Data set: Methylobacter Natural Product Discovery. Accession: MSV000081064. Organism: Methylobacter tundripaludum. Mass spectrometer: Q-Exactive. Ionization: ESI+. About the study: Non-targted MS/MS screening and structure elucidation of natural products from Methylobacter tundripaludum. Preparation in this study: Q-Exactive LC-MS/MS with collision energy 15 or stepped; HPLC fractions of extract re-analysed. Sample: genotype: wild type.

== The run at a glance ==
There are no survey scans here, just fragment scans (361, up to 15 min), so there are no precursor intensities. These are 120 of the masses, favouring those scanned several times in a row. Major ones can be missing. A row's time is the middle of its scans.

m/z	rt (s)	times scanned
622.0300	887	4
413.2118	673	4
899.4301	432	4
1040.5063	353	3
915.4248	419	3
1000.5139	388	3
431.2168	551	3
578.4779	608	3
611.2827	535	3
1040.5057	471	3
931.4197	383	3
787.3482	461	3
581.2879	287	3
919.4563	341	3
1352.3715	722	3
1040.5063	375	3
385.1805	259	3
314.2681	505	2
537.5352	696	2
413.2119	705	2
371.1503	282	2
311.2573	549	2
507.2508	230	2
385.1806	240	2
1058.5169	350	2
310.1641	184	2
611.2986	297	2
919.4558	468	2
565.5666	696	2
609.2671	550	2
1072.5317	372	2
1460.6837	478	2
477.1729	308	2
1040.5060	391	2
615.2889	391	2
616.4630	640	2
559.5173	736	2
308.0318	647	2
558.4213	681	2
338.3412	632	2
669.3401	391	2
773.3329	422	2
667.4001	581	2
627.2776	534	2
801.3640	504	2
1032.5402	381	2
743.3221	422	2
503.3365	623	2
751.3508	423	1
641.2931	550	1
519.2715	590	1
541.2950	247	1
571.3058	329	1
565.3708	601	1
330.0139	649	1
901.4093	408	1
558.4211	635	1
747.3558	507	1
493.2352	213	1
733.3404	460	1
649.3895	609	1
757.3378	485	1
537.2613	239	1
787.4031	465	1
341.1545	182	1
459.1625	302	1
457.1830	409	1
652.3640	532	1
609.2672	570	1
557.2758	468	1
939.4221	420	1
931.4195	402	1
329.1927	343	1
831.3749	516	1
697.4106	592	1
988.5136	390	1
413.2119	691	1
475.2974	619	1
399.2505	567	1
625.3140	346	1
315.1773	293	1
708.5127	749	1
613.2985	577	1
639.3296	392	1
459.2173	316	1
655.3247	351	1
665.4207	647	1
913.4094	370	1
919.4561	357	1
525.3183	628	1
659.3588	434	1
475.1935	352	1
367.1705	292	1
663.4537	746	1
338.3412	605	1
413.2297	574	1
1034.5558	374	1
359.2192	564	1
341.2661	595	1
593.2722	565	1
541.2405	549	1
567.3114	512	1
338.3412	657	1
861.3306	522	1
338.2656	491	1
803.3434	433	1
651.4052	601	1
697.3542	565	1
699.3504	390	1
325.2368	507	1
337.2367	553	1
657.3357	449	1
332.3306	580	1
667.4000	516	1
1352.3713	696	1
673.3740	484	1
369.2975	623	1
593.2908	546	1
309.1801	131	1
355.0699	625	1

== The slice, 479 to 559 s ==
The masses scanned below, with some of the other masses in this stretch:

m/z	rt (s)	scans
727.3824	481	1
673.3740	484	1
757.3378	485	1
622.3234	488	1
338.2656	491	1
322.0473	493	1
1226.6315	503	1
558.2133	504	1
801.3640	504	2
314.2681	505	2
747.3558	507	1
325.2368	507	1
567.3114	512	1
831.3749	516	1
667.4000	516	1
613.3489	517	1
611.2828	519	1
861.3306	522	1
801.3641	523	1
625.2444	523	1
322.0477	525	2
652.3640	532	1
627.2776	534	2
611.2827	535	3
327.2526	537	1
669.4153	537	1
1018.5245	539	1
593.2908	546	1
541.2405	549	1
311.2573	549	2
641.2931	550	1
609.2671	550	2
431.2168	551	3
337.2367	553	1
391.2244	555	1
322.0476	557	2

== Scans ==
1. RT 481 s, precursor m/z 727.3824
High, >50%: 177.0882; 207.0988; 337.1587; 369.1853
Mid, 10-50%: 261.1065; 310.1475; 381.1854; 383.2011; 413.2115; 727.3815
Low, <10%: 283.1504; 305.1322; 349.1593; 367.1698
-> Tentative composition C27H52N12NaO10+.
Structure candidates for C27H52N12O10 [M+Na]+, most likely first: COCN(COC)c1nc(N(COC)COC)nc(N(COC)CN(COC)c2nc(N(COC)COC)nc(N(COC)COC)n2)n1, p=0.46; other, p=0.54

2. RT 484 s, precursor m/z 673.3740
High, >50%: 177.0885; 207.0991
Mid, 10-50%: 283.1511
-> Tentative formulas, best first: C32H58NaO13+ 0.22.

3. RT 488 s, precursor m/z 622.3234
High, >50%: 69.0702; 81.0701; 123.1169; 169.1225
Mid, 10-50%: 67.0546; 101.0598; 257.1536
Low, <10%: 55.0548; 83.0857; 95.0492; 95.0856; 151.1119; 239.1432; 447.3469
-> Low-mass fragments fit 169.1225 C10H17O2+, 123.1169 C9H15+, 101.0598 C5H9O2+, 81.0701 C6H9+, 69.0702 C5H9+. Tentative formulas, best first: C32H48NO11+ 0.26.

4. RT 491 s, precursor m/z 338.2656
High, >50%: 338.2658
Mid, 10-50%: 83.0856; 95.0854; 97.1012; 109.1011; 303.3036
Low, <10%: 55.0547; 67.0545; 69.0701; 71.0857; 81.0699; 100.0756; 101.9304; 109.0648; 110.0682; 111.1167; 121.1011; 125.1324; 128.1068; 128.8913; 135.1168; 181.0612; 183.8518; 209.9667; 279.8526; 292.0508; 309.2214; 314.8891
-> Low-mass fragments fit 121.1011 C9H13+, 109.1011 C8H13+, 97.1012 C7H13+, 95.0854 C7H11+, 83.0856 C6H11+.

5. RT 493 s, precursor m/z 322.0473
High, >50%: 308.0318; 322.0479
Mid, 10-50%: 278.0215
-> Tentative formulas, best first: C14H13NO6P+ 0.21; C15H13ClNO5+ 0.10.

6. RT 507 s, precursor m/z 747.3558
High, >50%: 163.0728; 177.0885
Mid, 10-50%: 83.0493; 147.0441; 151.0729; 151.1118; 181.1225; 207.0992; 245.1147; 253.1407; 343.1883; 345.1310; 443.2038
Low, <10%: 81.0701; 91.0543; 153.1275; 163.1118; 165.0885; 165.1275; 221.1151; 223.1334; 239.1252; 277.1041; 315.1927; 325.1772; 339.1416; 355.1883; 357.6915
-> Low-mass fragments fit 153.1275 C10H17O+, 151.1118 C10H15O+, 91.0543 C7H7+, 83.0493 C5H7O+, 81.0701 C6H9+. Tentative formulas, best first: C37H56NaO14+ 0.21.

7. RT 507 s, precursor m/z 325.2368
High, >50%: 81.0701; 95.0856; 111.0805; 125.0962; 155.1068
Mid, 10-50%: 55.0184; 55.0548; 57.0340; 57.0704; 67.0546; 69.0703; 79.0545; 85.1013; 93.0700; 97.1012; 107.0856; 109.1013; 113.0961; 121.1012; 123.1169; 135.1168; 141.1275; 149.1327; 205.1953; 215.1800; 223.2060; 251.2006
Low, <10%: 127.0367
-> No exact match. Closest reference: MG 16:1 ([M+H-H2O]+ 311.2581), shifted by +13.9793 (+O -H2). That gives C19H33O4+. The formula is firmer than the structure.

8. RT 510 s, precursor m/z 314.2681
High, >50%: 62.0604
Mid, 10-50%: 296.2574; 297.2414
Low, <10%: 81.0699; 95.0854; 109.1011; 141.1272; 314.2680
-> Mass differences fit NH3 to 297.2414, H2O to 296.2574. Likely formula C18H35NO3 ([M+H]+, ion C18H36NO3+). Class: Organonitrogen compounds.

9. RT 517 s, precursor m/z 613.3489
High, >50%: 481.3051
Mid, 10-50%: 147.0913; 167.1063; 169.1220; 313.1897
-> Mass differences fit C5H8O4 to 481.3051. Low-mass fragments fit 147.0913 C9H11N2+. Tentative formulas, best first: C34H49N2O8+ 0.11.

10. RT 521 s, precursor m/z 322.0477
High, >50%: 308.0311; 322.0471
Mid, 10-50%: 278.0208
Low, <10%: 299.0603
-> Tentative formulas, best first: C15H13ClNO5+ 0.18.

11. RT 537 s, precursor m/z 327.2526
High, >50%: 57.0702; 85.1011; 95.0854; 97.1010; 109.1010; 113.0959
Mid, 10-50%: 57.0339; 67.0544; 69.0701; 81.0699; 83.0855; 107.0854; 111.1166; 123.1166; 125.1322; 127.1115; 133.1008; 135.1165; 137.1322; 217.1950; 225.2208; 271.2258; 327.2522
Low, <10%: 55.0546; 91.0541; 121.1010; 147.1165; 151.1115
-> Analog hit: MG 14:0 | [M+H-H2O]+ | delta +42.0106 | +C2H2O. Ion formula C19H35O4+. The formula is firmer than the structure.

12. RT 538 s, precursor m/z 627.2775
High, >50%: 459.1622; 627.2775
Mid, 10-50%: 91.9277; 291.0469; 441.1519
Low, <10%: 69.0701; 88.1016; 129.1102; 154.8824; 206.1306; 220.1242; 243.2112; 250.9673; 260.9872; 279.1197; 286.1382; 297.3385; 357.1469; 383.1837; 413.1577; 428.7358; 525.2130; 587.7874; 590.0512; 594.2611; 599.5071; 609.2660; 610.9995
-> Ion formula C32H44NaO11+; adduct and structure open.
Structure candidates for C32H44O11 [M+Na]+, most likely first: C=C(C)C1(O)C(OC(C)=O)C(C)C2(O)C(C3OC3(CO)C(O)C3(O)C(=O)C(C)=CC32)C1OC(=O)C=CC=CCCCCC, p=0.19; other, p=0.81

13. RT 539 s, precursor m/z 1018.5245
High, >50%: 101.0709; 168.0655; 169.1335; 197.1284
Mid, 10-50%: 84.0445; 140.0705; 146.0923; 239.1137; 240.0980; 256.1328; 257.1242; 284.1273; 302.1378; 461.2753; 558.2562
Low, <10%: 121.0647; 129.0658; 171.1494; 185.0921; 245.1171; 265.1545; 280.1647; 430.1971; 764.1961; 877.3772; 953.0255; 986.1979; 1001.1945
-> Low-mass fragments fit 171.1494 C9H19N2O+, 146.0923 C5H12N3O2+, 129.0658 C5H9N2O2+, 101.0709 C4H9N2O+, 84.0445 C4H6NO+.

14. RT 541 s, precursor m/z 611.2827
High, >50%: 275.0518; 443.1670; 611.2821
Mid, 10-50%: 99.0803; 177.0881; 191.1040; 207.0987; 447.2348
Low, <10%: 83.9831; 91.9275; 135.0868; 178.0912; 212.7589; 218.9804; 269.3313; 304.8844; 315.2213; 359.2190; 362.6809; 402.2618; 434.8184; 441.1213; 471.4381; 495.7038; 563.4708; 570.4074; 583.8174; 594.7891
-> Tentative composition C32H44NaO10+.

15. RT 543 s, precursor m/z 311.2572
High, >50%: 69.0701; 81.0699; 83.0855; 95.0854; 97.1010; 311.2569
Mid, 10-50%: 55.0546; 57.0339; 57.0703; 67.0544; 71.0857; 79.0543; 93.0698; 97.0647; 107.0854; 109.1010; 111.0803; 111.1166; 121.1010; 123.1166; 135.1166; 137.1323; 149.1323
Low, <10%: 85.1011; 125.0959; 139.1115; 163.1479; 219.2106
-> Ion formula C19H35O3+; adduct and structure open. Class: Glycerolipids.

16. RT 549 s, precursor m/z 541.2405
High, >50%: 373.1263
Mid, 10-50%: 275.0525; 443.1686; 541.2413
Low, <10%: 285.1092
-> Likely formula C28H38O9 ([M+Na]+, ion C28H38NaO9+).

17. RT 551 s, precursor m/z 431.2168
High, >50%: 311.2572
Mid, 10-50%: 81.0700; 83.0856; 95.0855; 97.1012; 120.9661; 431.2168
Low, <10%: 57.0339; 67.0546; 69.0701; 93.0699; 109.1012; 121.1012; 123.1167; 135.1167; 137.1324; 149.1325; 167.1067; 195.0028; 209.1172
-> Likely formula C19H37O7P ([M+Na]+, ion C19H37NaO7P+). Class: Glycerophospholipids.

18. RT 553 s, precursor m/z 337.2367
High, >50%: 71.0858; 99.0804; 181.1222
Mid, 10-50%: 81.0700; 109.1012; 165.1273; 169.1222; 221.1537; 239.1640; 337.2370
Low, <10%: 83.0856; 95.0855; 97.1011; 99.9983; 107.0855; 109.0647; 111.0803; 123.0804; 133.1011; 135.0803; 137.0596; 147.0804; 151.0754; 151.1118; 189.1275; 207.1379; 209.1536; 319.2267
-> Ion formula C20H33O4+; adduct and structure open.

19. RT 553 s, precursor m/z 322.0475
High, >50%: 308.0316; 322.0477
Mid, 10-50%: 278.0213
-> Tentative formulas, best first: C14H13NO6P+ 0.20; C15H13ClNO5+ 0.10.

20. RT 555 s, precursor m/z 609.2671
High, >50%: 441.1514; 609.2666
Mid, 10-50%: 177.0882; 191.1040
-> Likely formula C32H42O10 ([M+Na]+, ion C32H42NaO10+). A better scan would help confirm this.
Structure candidates for C32H42O10 [M+Na]+, most likely first: Isoyuanhuadine, C=C(C)C12OC3(C=CC=CCCCCC)OC1C1C4OC4(CO)C(O)C4(O)C(=O)C(C)=CC4C1(O3)C(C)C2OC(C)=O, p=0.40; other, p=0.60

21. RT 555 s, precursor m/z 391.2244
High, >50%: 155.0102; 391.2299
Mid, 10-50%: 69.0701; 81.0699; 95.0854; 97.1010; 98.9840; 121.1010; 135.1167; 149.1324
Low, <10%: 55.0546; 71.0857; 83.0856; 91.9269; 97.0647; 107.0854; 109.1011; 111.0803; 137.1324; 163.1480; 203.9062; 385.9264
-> Low-mass fragments fit 149.1324 C11H17+, 97.1010 C7H13+, 95.0854 C7H11+, 81.0699 C6H9+, 69.0701 C5H9+. Tentative formulas, best first: C19H36O6P+ 0.49.

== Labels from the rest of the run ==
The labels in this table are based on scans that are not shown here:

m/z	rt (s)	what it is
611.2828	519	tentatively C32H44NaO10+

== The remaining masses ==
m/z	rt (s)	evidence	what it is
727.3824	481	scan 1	tentatively C27H52N12NaO10+
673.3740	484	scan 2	no label
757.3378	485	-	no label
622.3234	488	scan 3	no label
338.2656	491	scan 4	no label
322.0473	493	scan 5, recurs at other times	no label (perhaps background, or a peak's tail)
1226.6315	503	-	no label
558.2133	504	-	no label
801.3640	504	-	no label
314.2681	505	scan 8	probably C18H35NO3 [M+H]+
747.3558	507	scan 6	no label
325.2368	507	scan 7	C19H33O4+
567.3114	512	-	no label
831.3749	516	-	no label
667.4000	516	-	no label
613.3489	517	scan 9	no label
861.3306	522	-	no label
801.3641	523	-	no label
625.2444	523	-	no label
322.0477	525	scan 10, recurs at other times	no label (perhaps background, or a peak's tail)
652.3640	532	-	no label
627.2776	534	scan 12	C32H44NaO11+
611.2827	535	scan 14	tentatively C32H44NaO10+
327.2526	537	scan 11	C19H35O4+
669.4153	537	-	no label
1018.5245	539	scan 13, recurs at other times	no label (perhaps background, or a peak's tail)
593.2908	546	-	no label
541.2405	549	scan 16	probably C28H38O9 [M+Na]+
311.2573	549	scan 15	C19H35O3+
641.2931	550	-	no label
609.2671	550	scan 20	probably C32H42O10 [M+Na]+
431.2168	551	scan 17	probably C19H37O7P [M+Na]+
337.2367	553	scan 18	C20H33O4+
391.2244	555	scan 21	no label
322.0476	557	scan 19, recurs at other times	no label (perhaps background, or a peak's tail)